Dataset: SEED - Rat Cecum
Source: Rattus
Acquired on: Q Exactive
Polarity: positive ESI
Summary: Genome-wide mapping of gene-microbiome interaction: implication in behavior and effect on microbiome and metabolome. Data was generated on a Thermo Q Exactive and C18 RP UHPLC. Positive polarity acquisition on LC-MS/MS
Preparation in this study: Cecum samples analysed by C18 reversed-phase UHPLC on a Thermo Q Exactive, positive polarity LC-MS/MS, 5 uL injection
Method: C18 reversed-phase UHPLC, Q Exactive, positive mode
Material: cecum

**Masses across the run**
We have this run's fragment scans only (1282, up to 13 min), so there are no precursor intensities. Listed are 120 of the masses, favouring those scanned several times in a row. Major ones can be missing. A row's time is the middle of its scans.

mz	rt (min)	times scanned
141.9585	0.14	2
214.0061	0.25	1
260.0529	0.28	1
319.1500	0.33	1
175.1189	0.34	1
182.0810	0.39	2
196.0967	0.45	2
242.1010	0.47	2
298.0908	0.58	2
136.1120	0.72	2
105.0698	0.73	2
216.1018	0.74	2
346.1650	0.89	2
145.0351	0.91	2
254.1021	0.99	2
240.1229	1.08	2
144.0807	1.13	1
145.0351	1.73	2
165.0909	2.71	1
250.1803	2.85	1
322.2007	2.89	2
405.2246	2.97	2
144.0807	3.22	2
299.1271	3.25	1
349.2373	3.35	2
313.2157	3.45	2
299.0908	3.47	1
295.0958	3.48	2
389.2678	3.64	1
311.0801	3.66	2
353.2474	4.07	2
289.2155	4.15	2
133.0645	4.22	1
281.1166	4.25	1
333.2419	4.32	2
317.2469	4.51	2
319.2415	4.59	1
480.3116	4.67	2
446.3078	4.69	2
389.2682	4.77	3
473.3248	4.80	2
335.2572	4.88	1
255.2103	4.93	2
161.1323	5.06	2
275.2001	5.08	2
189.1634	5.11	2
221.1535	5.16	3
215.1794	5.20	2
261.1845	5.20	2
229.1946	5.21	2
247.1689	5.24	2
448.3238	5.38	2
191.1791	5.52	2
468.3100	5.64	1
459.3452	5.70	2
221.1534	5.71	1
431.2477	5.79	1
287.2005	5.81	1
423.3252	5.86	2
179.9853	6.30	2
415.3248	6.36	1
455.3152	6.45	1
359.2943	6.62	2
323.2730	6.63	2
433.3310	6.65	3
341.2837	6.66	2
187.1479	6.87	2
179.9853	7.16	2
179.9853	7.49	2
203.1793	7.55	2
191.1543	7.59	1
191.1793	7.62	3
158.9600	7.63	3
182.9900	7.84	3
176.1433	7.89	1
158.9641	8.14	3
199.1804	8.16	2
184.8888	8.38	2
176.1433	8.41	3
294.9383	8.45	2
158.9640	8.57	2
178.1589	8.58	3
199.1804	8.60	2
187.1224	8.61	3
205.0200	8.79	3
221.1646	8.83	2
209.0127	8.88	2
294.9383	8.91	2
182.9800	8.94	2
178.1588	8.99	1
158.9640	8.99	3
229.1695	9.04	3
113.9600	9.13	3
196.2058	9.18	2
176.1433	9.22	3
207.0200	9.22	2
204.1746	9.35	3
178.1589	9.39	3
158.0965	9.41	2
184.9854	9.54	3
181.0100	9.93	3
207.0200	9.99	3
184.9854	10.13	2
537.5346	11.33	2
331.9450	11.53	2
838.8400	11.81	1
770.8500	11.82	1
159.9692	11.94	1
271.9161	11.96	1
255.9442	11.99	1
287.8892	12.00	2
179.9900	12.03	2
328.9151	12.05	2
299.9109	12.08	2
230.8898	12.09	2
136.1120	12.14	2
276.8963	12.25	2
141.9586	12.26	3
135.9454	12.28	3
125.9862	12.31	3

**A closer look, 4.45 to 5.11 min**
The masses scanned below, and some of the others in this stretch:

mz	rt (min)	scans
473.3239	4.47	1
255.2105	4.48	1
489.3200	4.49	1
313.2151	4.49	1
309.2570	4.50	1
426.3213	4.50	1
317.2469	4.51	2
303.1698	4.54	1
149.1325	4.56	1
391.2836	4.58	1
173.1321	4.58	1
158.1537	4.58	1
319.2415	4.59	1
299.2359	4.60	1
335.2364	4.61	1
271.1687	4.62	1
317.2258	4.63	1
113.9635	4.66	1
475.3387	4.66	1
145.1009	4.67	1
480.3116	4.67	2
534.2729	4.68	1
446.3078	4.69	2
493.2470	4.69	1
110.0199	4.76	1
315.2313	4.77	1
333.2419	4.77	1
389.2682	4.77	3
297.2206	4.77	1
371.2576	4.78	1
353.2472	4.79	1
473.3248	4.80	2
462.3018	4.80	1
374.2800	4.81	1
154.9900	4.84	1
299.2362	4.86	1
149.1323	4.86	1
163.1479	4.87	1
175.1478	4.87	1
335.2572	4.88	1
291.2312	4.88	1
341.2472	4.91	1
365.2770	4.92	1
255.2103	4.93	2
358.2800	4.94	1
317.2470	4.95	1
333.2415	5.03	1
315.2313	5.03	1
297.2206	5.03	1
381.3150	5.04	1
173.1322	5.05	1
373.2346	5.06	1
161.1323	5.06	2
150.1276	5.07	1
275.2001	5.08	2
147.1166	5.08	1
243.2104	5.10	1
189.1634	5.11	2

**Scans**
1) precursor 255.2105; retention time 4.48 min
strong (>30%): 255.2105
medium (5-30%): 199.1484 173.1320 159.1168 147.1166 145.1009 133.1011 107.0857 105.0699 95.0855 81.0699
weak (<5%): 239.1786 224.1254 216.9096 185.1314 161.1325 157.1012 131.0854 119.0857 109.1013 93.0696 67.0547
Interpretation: Composition C19H27+; not identified further. (p = 1.00).
Candidates for C19H30O2 [M+H-2H2O]+, with the chance of each:
  CC12C=CCC1C1C(O)CC3CC(O)CCC3(C)C1CC2 (0.10)
  something else (0.90)
Assigned peaks:
  67.0547: C5H7+
  81.0699: C6H9+
  93.0696: C7H9+
  95.0855: C7H11+
  105.0699: C8H9+
  107.0857: C8H11+
  109.1013: C8H13+
  119.0857: C9H11+
  131.0854: C10H11+
  133.1011: C10H13+
  145.1009: C11H13+
  147.1166: C11H15+
  157.1012: C12H13+ (C7H14 lost)
  159.1168: C12H15+ (C7H12 lost)
  161.1325: C12H17+ (C7H10 lost)
  173.1320: C13H17+ (C6H10 lost)
  185.1314: C14H17+ (C5H10 lost)
  199.1484: C15H19+ (C4H8 lost)
  239.1786: C18H23+ (CH4 lost)
  255.2105: precursor

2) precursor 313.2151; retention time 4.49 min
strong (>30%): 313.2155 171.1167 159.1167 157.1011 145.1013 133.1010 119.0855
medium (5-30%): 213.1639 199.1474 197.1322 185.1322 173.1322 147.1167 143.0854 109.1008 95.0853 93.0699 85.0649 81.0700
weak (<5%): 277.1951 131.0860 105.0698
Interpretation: Ion formula probably C21H29O2+. (p = 0.81).
Assigned peaks:
  81.0700: C6H9+
  85.0649: C5H9O+
  93.0699: C7H9+
  95.0853: C7H11+
  105.0698: C8H9+
  109.1008: C8H13+
  119.0855: C9H11+
  131.0860: C10H11+
  133.1010: C10H13+
  143.0854: C11H11+
  145.1013: C11H13+
  147.1167: C11H15+
  157.1011: C12H13+
  159.1167: C12H15+
  171.1167: C13H15+
  173.1322: C13H17+
  185.1322: C14H17+
  197.1322: C15H17+
  199.1474: C15H19+
  213.1639: C16H21+
  277.1951: C21H25+ (2 H2O lost)
  313.2155: precursor

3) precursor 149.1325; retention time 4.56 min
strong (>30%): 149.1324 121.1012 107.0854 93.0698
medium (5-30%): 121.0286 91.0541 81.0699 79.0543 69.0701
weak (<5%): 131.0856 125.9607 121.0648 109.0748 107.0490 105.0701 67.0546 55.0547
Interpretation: Composition C11H17+; not identified further. (p = 1.00).
Assigned peaks:
  67.0546: C5H7+ (C6H10 lost)
  69.0701: C5H9+ (C6H8 lost)
  79.0543: C6H7+ (C5H10 lost)
  81.0699: C6H9+ (C5H8 lost)
  91.0541: C7H7+ (C4H10 lost)
  93.0698: C7H9+ (C4H8 lost)
  105.0701: C8H9+ (C3H8 lost)
  107.0854: C8H11+ (C3H6 lost)
  121.1012: C9H13+ (C2H4 lost)
  149.1324: precursor

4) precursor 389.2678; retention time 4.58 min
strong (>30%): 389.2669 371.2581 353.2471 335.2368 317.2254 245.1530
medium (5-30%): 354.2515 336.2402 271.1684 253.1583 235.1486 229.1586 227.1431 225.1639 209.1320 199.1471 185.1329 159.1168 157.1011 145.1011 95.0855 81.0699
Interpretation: Composition C24H37O4+; not identified further. (p = 1.00).
Assigned peaks:
  81.0699: C6H9+
  95.0855: C7H11+
  145.1011: C11H13+
  157.1011: C12H13+
  159.1168: C12H15+
  185.1329: C14H17+
  199.1471: C15H19+
  209.1320: C16H17+
  225.1639: C17H21+
  227.1431: C16H19O+
  229.1586: C16H21O+
  245.1530: C16H21O2+
  271.1684: C18H23O2+
  317.2254: C24H29+
  335.2368: C24H31O+ (3 H2O lost)
  353.2471: C24H33O2+ (2 H2O lost)
  371.2581: C24H35O3+ (H2O lost)
  389.2669: precursor

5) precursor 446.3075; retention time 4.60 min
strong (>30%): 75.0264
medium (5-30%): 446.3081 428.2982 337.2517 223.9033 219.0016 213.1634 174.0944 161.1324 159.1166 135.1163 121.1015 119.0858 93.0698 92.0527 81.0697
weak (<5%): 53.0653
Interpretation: Ion formula probably C27H44NO2S+. (p = 0.72).
Candidates, with the chance of each:
  CSCCNC(=O)CCC(C)C1CCC2C3C(O)C(O)C4CC(O)CCC4(C)C3CCC12C as [M+H-2H2O]+ (0.17)
  CSCCNC(=O)CCC(C)C1CCC2C3C(O)CC4CC(=O)CCC4(C)C3CCC12C as [M+H-H2O]+ (in silico) (0.06)
  something else (0.77)
Assigned peaks:
  75.0264: C3H7S+
  81.0697: C6H9+
  92.0527: C3H10NS+
  93.0698: C7H9+
  119.0858: C9H11+
  121.1015: C9H13+
  135.1163: C10H15+
  159.1166: C12H15+
  161.1324: C12H17+
  174.0944: C8H16NOS+
  213.1634: C16H21+
  337.2517: C24H33O+
  428.2982: C27H42NOS+ (H2O lost)
  446.3081: precursor

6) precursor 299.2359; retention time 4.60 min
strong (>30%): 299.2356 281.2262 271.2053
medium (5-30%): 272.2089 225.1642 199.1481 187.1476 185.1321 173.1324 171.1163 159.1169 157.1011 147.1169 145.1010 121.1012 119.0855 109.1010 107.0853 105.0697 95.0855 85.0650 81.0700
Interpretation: Composition C21H31O+; not identified further. (p = 1.00). Likely class: Steroids and steroid derivatives.
Assigned peaks:
  81.0700: C6H9+
  85.0650: C5H9O+
  95.0855: C7H11+
  105.0697: C8H9+
  107.0853: C8H11+
  109.1010: C8H13+
  119.0855: C9H11+
  121.1012: C9H13+
  145.1010: C11H13+
  147.1169: C11H15+
  157.1011: C12H13+
  159.1169: C12H15+
  171.1163: C13H15+
  173.1324: C13H17+
  185.1321: C14H17+
  187.1476: C14H19+
  199.1481: C15H19+
  225.1642: C17H21+ (C4H10O lost)
  271.2053: C19H27O+ (C2H4 lost)
  281.2262: C21H29+ (H2O lost)
  299.2356: precursor

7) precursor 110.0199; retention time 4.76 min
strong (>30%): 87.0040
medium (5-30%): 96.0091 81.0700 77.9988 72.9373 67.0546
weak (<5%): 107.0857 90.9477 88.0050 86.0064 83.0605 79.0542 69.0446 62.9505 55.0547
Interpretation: Reads as inorganic or metal-containing ion. This scan alone may not settle the call. (p = 0.90)

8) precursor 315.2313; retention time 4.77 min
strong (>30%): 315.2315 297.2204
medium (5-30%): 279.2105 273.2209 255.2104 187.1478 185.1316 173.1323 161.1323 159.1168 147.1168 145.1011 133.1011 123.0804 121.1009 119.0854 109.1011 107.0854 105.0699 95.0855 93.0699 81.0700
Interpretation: Composition C21H31O2+; not identified further. (p = 1.00). Likely class: Steroids and steroid derivatives.
Assigned peaks:
  81.0700: C6H9+
  93.0699: C7H9+
  95.0855: C7H11+
  105.0699: C8H9+
  107.0854: C8H11+
  109.1011: C8H13+
  119.0854: C9H11+
  121.1009: C9H13+
  123.0804: C8H11O+
  133.1011: C10H13+
  145.1011: C11H13+
  147.1168: C11H15+
  159.1168: C12H15+
  161.1323: C12H17+
  173.1323: C13H17+
  185.1316: C14H17+
  187.1478: C14H19+
  255.2104: C19H27+ (C2H4O2 lost)
  273.2209: C19H29O+ (C2H2O lost)
  279.2105: C21H27+ (2 H2O lost)
  297.2204: C21H29O+ (H2O lost)
  315.2315: precursor

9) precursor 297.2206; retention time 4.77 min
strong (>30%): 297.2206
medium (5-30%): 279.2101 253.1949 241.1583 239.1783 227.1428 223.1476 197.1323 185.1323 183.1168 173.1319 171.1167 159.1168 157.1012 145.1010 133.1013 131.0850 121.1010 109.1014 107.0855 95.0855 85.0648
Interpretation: Composition C21H29O+; not identified further. (p = 0.96).
Assigned peaks:
  85.0648: C5H9O+
  95.0855: C7H11+
  107.0855: C8H11+
  109.1014: C8H13+
  121.1010: C9H13+
  131.0850: C10H11+
  133.1013: C10H13+
  145.1010: C11H13+
  157.1012: C12H13+
  159.1168: C12H15+
  171.1167: C13H15+
  173.1319: C13H17+
  183.1168: C14H15+
  185.1323: C14H17+
  197.1323: C15H17+
  223.1476: C17H19+ (C4H10O lost)
  227.1428: C16H19O+ (C5H10 lost)
  239.1783: C18H23+ (C3H6O lost)
  241.1583: C17H21O+ (C4H8 lost)
  253.1949: C19H25+ (C2H4O lost)
  279.2101: C21H27+ (H2O lost)
  297.2206: precursor

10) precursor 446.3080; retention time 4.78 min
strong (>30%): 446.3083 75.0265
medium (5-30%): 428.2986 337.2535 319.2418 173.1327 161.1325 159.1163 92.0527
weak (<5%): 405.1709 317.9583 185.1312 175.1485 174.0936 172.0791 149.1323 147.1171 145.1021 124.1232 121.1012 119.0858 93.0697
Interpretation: Ion formula probably C27H44NO2S+. (p = 0.72).
Candidates, with the chance of each:
  CSCCNC(=O)CCC(C)C1CCC2C3C(O)C(O)C4CC(O)CCC4(C)C3CCC12C as [M+H-2H2O]+ (0.17)
  CSCCNC(=O)CCC(C)C1CCC2C3C(O)CC4CC(=O)CCC4(C)C3CCC12C as [M+H-H2O]+ (in silico) (0.06)
  something else (0.77)
Assigned peaks:
  75.0265: C3H7S+
  92.0527: C3H10NS+
  147.1171: C11H15+
  159.1163: C12H15+
  161.1325: C12H17+
  173.1327: C13H17+
  319.2418: C24H31+
  337.2535: C24H33O+
  428.2986: C27H42NOS+ (H2O lost)
  446.3083: precursor

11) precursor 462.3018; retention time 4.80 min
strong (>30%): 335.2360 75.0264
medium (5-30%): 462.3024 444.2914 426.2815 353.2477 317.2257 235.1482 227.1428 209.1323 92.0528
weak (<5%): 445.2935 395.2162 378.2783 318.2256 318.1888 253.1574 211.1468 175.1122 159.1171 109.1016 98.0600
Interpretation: Tentatively CSCCNC(=O)CCC(C)C1CCC2C3C(=O)CC4CC(O)CCC4(C)C3CC(O)C12C (C27H45NO4S, [M+H-H2O]+). (p = 0.58).
Candidates for C27H45NO4S [M+H-H2O]+, with the chance of each:
  CSCCNC(=O)CCC(C)C1CCC2C3C(=O)CC4CC(O)CCC4(C)C3CC(O)C12C (0.58)
  something else (0.42)
Assigned peaks:
  75.0264: C3H7S+
  92.0528: C3H10NS+
  209.1323: C16H17+
  227.1428: C16H19O+
  235.1482: C18H19+
  317.2257: C24H29+
  335.2360: C24H31O+
  353.2477: C24H33O2+
  426.2815: C27H40NOS+ (2 H2O lost)
  444.2914: C27H42NO2S+ (H2O lost)
  462.3024: precursor

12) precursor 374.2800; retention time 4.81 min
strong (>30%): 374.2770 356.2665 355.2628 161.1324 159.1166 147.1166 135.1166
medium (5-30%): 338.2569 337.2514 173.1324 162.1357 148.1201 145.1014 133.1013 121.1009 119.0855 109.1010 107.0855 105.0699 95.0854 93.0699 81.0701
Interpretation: Fragments with one fitting formula: 173.1324 C13H17+, 161.1324 C12H17+, 159.1166 C12H15+, 147.1166 C11H15+, 145.1014 C11H13+, 135.1166 C10H15+, 133.1013 C10H13+, 121.1009 C9H13+, 119.0855 C9H11+, 109.1010 C8H13+, 107.0855 C8H11+, 105.0699 C8H9+, 95.0854 C7H11+, 93.0699 C7H9+, 81.0701 C6H9+.

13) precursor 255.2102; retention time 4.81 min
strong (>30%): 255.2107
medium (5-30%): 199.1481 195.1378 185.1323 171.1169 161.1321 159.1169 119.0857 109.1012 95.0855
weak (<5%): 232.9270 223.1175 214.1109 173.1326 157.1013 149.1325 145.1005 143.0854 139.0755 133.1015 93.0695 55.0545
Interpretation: Composition C19H27+; not identified further. (p = 0.96).
Assigned peaks:
  55.0545: C4H7+
  93.0695: C7H9+
  95.0855: C7H11+
  109.1012: C8H13+
  119.0857: C9H11+
  133.1015: C10H13+
  143.0854: C11H11+
  145.1005: C11H13+
  149.1325: C11H17+
  157.1013: C12H13+ (C7H14 lost)
  159.1169: C12H15+ (C7H12 lost)
  161.1321: C12H17+ (C7H10 lost)
  171.1169: C13H15+ (C6H12 lost)
  173.1326: C13H17+ (C6H10 lost)
  185.1323: C14H17+ (C5H10 lost)
  199.1481: C15H19+ (C4H8 lost)
  255.2107: precursor

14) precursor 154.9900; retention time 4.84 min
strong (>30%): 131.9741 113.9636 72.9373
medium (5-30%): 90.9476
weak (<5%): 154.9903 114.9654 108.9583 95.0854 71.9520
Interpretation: Reads as inorganic or metal-containing ion. (p = 0.80)

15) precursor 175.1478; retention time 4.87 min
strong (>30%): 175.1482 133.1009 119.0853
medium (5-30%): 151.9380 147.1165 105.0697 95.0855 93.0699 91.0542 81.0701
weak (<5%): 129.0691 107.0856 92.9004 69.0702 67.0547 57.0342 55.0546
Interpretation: Composition C13H19+; not identified further. (p = 1.00).
Assigned peaks:
  55.0546: C4H7+
  67.0547: C5H7+
  69.0702: C5H9+
  81.0701: C6H9+ (C7H10 lost)
  91.0542: C7H7+ (C6H12 lost)
  93.0699: C7H9+ (C6H10 lost)
  95.0855: C7H11+ (C6H8 lost)
  105.0697: C8H9+ (C5H10 lost)
  107.0856: C8H11+ (C5H8 lost)
  119.0853: C9H11+ (C4H8 lost)
  133.1009: C10H13+ (C3H6 lost)
  147.1165: C11H15+ (C2H4 lost)
  175.1482: precursor

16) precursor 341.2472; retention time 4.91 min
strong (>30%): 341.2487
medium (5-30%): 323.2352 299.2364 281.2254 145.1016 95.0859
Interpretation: [M+H]+ of C23H32O2; a weak lead is Medrogestone, CC(=O)C1(C)CCC2C3C=C(C)C4=CC(=O)CCC4(C)C3CCC21C or something close to it. (p = 0.52).
Candidates for C23H32O2 [M+H]+, with the chance of each:
  Medrogestone, CC(=O)C1(C)CCC2C3C=C(C)C4=CC(=O)CCC4(C)C3CCC21C (0.41)
  C#CC1(O)C(C)CC2C3C(C)CC4=C(CCC(=O)C4)C3C(C)CC21C (0.09)
  CCC1CCC2C3CC=C4C=C(OC5CO5)CCC4(C)C3=CCC12C (0.05)
  something else (0.45)
Assigned peaks:
  95.0859: C7H11+
  145.1016: C11H13+
  281.2254: C21H29+ (C2H4O2 lost)
  299.2364: C21H31O+ (C2H2O lost)
  323.2352: C23H31O+ (H2O lost)
  341.2487: precursor

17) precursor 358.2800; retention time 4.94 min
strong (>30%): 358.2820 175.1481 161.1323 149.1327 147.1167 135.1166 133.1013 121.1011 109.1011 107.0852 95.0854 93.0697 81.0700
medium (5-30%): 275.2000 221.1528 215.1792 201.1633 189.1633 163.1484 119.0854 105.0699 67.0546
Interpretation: Fragments with one fitting formula: 149.1327 C11H17+, 147.1167 C11H15+, 135.1166 C10H15+, 133.1013 C10H13+, 121.1011 C9H13+, 119.0854 C9H11+, 109.1011 C8H13+, 107.0852 C8H11+, 105.0699 C8H9+, 95.0854 C7H11+, 93.0697 C7H9+, 81.0700 C6H9+, 67.0546 C5H7+.

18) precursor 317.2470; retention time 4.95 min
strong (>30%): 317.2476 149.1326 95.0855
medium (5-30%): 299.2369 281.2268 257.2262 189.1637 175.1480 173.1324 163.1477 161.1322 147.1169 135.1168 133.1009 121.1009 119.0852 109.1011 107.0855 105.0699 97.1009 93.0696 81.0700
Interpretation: Composition C21H33O2+; not identified further. (p = 1.00).
Assigned peaks:
  81.0700: C6H9+
  93.0696: C7H9+
  95.0855: C7H11+
  97.1009: C7H13+
  105.0699: C8H9+
  107.0855: C8H11+
  109.1011: C8H13+
  119.0852: C9H11+
  121.1009: C9H13+
  133.1009: C10H13+
  135.1168: C10H15+
  147.1169: C11H15+
  149.1326: C11H17+
  161.1322: C12H17+
  163.1477: C12H19+
  173.1324: C13H17+
  175.1480: C13H19+
  189.1637: C14H21+
  257.2262: C19H29+ (C2H4O2 lost)
  281.2268: C21H29+ (2 H2O lost)
  299.2369: C21H31O+ (H2O lost)
  317.2476: precursor

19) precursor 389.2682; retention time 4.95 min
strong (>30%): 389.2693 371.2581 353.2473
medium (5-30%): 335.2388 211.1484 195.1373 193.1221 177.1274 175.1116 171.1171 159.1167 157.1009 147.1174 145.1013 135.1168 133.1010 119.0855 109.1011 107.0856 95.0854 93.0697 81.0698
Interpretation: Composition C24H37O4+; not identified further. (p = 1.00).
Candidates, with the chance of each:
  3beta-Hydroxy-11-oxo-5beta-chol-8-en-24-oic Acid, CC(CCC(=O)O)C1CCC2C3=C(C(=O)CC21C)C1(C)CCC(O)CC1CC3 as [M+H]+ (0.09)
  3beta-Hydroxy-7-oxochol-5-en-24-oic Acid, CC(CCC(=O)O)C1CCC2C3C(=O)C=C4CC(O)CCC4(C)C3CCC12C as [M+H]+ (0.07)
  3,6-Diketocholanic acid, CC(CCC(=O)O)C1CCC2C3CC(=O)C4CC(=O)CCC4(C)C3CCC12C as [M+H]+ (0.07)
  CC(CCC(=O)O)C1CCC2C3C(=O)C(O)C4CC(O)CCC4(C)C3CCC12C as [M+H-H2O]+ (0.05)
  something else (0.72)
Assigned peaks:
  81.0698: C6H9+
  93.0697: C7H9+
  95.0854: C7H11+
  107.0856: C8H11+
  109.1011: C8H13+
  119.0855: C9H11+
  133.1010: C10H13+
  135.1168: C10H15+
  145.1013: C11H13+
  147.1174: C11H15+
  157.1009: C12H13+
  159.1167: C12H15+
  171.1171: C13H15+
  175.1116: C12H15O+
  177.1274: C12H17O+
  193.1221: C12H17O2+
  195.1373: C12H19O2+
  211.1484: C16H19+
  353.2473: C24H33O2+ (2 H2O lost)
  371.2581: C24H35O3+ (H2O lost)
  389.2693: precursor

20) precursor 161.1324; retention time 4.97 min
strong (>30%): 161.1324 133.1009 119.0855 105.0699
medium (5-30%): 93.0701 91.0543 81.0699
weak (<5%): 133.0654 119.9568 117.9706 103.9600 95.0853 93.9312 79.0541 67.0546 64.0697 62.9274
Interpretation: Composition C12H17+; not identified further. (p = 0.99).
Assigned peaks:
  67.0546: C5H7+ (C7H10 lost)
  79.0541: C6H7+ (C6H10 lost)
  81.0699: C6H9+ (C6H8 lost)
  91.0543: C7H7+ (C5H10 lost)
  93.0701: C7H9+ (C5H8 lost)
  95.0853: C7H11+ (C5H6 lost)
  105.0699: C8H9+ (C4H8 lost)
  119.0855: C9H11+ (C3H6 lost)
  133.1009: C10H13+ (C2H4 lost)
  161.1324: precursor

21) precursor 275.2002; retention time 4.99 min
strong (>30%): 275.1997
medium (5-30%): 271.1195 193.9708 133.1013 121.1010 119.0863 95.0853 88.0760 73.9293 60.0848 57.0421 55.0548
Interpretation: Composition C18H27O2+; not identified further. (p = 0.91).
Candidates for C18H28O3 [M+H-H2O]+, with the chance of each:
  colnelenic acid, CCC=CCC=CC=COC=CCCCCCCC(=O)O (0.06)
  CC=C(C)C(O)C(C)C=C(C)C=CCC(C)=CCC(=O)O (0.04)
  something else (0.90)
Assigned peaks:
  55.0548: C4H7+
  95.0853: C7H11+
  119.0863: C9H11+
  121.1010: C9H13+
  133.1013: C10H13+
  275.1997: precursor

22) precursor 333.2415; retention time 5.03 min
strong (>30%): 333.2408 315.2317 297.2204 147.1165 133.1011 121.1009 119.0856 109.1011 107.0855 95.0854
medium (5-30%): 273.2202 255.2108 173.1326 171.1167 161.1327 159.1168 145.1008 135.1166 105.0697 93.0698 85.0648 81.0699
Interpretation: Likely formula C21H32O3 ([M+H]+, ion C21H33O3+). (p = 0.87).
Candidates for C21H32O3 [M+H]+, with the chance of each:
  Alfaxalone, CC(=O)C1CCC2C3CCC4CC(O)CCC4(C)C3C(=O)CC12C (0.24)
  CC(=O)C1CCC2C3CCC4CCC(O)CC4(C)C3C(=O)CC12C (0.06)
  CC(=O)C1CCC2C3CCC4CCCC(O)C4(C)C3C(=O)CC12C (0.05)
  CC(=O)C1CCC2C3CCC4CC(O)C(=O)CC4(C)C3CCC12C (0.05)
  CC(=O)C1CCC2(C)C(CCC3C4CCC(=O)OC4(C)CCC32)C1 (in silico) (0.03)
  something else (0.57)
Assigned peaks:
  81.0699: C6H9+
  85.0648: C5H9O+
  93.0698: C7H9+
  95.0854: C7H11+
  105.0697: C8H9+
  107.0855: C8H11+
  109.1011: C8H13+
  119.0856: C9H11+
  121.1009: C9H13+
  133.1011: C10H13+
  135.1166: C10H15+
  145.1008: C11H13+
  147.1165: C11H15+
  159.1168: C12H15+
  161.1327: C12H17+
  171.1167: C13H15+
  173.1326: C13H17+
  255.2108: C19H27+ (C2H6O3 lost)
  273.2202: C19H29O+ (C2H4O2 lost)
  297.2204: C21H29O+ (2 H2O lost)
  315.2317: C21H31O2+ (H2O lost)
  333.2408: precursor

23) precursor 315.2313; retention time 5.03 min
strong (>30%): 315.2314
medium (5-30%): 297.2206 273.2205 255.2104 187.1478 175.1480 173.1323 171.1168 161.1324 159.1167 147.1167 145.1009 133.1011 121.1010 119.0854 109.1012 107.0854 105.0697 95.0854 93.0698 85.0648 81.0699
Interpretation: Elutes with scan 22, and together they fit one molecule, C21H32O3, as [M+H]+ there and [M+H-H2O]+ here. So this ion is probably C21H31O2+.
Assigned peaks:
  81.0699: C6H9+
  85.0648: C5H9O+
  93.0698: C7H9+
  95.0854: C7H11+
  105.0697: C8H9+
  107.0854: C8H11+
  109.1012: C8H13+
  119.0854: C9H11+
  121.1010: C9H13+
  133.1011: C10H13+
  145.1009: C11H13+
  147.1167: C11H15+
  159.1167: C12H15+
  161.1324: C12H17+
  171.1168: C13H15+
  173.1323: C13H17+
  175.1480: C13H19+
  187.1478: C14H19+
  255.2104: C19H27+ (C2H4O2 lost)
  273.2205: C19H29O+ (C2H2O lost)
  297.2206: C21H29O+ (H2O lost)
  315.2314: precursor

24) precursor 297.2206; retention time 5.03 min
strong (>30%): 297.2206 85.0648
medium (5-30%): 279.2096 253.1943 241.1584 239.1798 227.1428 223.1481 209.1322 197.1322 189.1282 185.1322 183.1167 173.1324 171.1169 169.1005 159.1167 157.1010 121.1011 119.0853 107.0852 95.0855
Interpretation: Appears at about the same time as scan 22, and together they fit one molecule, C21H32O3, as [M+H]+ there and [M+H-2H2O]+ here. That would make the ion C21H29O+.
Assigned peaks:
  85.0648: C5H9O+
  95.0855: C7H11+
  107.0852: C8H11+
  119.0853: C9H11+
  121.1011: C9H13+
  157.1010: C12H13+
  159.1167: C12H15+
  169.1005: C13H13+
  171.1169: C13H15+
  173.1324: C13H17+
  183.1167: C14H15+
  185.1322: C14H17+
  189.1282: C13H17O+
  197.1322: C15H17+
  209.1322: C16H17+ (C5H12O lost)
  223.1481: C17H19+ (C4H10O lost)
  227.1428: C16H19O+ (C5H10 lost)
  239.1798: C18H23+ (C3H6O lost)
  241.1584: C17H21O+ (C4H8 lost)
  253.1943: C19H25+ (C2H4O lost)
  279.2096: C21H27+ (H2O lost)
  297.2206: precursor

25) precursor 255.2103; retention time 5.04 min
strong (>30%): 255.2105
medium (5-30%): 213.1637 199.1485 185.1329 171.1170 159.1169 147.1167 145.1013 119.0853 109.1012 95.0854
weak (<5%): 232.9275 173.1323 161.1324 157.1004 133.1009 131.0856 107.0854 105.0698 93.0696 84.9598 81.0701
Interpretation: Composition C19H27+; not identified further. (p = 1.00).
Assigned peaks:
  81.0701: C6H9+
  93.0696: C7H9+
  95.0854: C7H11+
  105.0698: C8H9+
  107.0854: C8H11+
  109.1012: C8H13+
  119.0853: C9H11+
  131.0856: C10H11+
  133.1009: C10H13+
  145.1013: C11H13+
  147.1167: C11H15+
  157.1004: C12H13+ (C7H14 lost)
  159.1169: C12H15+ (C7H12 lost)
  161.1324: C12H17+ (C7H10 lost)
  171.1170: C13H15+ (C6H12 lost)
  173.1323: C13H17+ (C6H10 lost)
  185.1329: C14H17+ (C5H10 lost)
  199.1485: C15H19+ (C4H8 lost)
  213.1637: C16H21+ (C3H6 lost)
  255.2105: precursor

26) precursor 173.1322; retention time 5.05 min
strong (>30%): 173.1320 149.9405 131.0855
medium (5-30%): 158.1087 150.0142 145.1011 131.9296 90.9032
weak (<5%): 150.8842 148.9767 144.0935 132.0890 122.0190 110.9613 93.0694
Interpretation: Composition C13H17+; not identified further.

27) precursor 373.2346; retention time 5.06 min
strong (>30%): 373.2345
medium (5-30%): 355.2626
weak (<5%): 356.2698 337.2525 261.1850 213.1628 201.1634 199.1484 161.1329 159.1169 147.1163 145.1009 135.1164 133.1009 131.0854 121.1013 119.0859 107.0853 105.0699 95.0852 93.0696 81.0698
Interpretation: Ion formula probably C21H34NaO4+. (p = 0.50).
Candidates for C21H34O4 [M+Na]+, with the chance of each:
  Tetrahydrocorticosterone, CC12CC(O)C3C(CCC4CC(O)CCC43C)C1CCC2C(=O)CO (0.38)
  something else (0.62)
Assigned peaks:
  81.0698: C6H9+
  93.0696: C7H9+
  95.0852: C7H11+
  105.0699: C8H9+
  107.0853: C8H11+
  119.0859: C9H11+
  121.1013: C9H13+
  131.0854: C10H11+
  133.1009: C10H13+
  135.1164: C10H15+
  145.1009: C11H13+
  147.1163: C11H15+
  159.1169: C12H15+
  161.1329: C12H17+
  199.1484: C15H19+
  201.1634: C15H21+
  213.1628: C16H21+
  261.1850: C17H25O2+
  373.2345: precursor

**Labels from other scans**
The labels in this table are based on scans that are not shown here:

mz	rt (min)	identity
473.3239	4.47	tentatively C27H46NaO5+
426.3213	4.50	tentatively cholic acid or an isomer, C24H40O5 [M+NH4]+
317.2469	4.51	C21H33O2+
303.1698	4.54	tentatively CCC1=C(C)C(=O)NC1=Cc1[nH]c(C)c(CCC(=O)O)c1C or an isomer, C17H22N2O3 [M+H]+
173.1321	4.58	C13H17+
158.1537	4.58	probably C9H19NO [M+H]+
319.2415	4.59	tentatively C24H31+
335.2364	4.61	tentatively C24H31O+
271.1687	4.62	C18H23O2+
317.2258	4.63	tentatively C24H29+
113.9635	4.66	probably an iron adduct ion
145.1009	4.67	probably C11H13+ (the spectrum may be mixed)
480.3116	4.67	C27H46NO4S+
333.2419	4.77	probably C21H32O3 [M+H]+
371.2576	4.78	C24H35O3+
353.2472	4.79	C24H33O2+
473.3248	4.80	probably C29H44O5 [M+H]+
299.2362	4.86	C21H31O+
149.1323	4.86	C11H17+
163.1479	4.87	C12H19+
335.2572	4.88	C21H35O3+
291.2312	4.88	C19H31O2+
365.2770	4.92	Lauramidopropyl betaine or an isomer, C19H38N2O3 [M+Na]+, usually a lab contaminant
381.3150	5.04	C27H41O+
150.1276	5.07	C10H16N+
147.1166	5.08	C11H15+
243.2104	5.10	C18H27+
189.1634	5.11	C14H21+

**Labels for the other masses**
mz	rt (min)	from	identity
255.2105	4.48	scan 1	C19H27+
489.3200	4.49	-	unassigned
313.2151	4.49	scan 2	tentatively C21H29O2+
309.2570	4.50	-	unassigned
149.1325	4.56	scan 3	C11H17+
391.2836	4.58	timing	probably [M+H-H2O]+ of the molecule that gives 426.3213 (tentatively cholic acid or an isomer)
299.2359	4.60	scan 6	C21H31O+
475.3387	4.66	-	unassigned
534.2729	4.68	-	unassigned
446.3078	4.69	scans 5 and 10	tentatively C27H44NO2S+
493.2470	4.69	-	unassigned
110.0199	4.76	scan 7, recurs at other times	probably an inorganic or metal-containing ion (perhaps background, or a peak's tail)
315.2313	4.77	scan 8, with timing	probably [M+H-H2O]+ of the molecule that gives 333.2419 (C21H32O3)
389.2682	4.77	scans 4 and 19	C24H37O4+
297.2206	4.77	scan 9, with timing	probably [M+H-2H2O]+ of the molecule that gives 333.2419 (C21H32O3)
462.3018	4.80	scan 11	tentatively CSCCNC(=O)CCC(C)C1CCC2C3C(=O)CC4CC(O)CCC4(C)C3CC(O)C12C, C27H45NO4S [M+H-H2O]+
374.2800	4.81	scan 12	unassigned
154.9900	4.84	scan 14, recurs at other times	probably an inorganic or metal-containing ion (perhaps background, or a peak's tail)
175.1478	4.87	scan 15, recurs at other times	C13H19+ (perhaps background, or a peak's tail)
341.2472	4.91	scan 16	tentatively Medrogestone or an isomer, C23H32O2 [M+H]+
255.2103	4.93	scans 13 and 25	C19H27+
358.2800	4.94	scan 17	unassigned
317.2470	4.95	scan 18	C21H33O2+
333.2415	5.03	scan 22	probably C21H32O3 [M+H]+
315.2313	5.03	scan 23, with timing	probably [M+H-H2O]+ of the molecule that gives 333.2415 (C21H32O3)
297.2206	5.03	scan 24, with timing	probably [M+H-2H2O]+ of the molecule that gives 333.2415 (C21H32O3)
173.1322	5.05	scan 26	probably C13H17+
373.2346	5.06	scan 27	tentatively C21H34NaO4+
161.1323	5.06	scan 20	C12H17+
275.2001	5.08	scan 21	C18H27O2+

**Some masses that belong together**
- At 4.50 min, 2 masses probably come from one molecule, tentatively cholic acid or an isomer (C24H40O5): 426.3213 [M+NH4]+ and 391.2836 [M+H-H2O]+.
- At 4.77 min, 3 masses probably come from one molecule, C21H32O3: 333.2419 [M+H]+, 315.2313 [M+H-H2O]+ and 297.2206 [M+H-2H2O]+.
- At 5.03 min, 3 masses probably come from one molecule, C21H32O3: 333.2415 [M+H]+, 315.2313 [M+H-H2O]+ and 297.2206 [M+H-2H2O]+.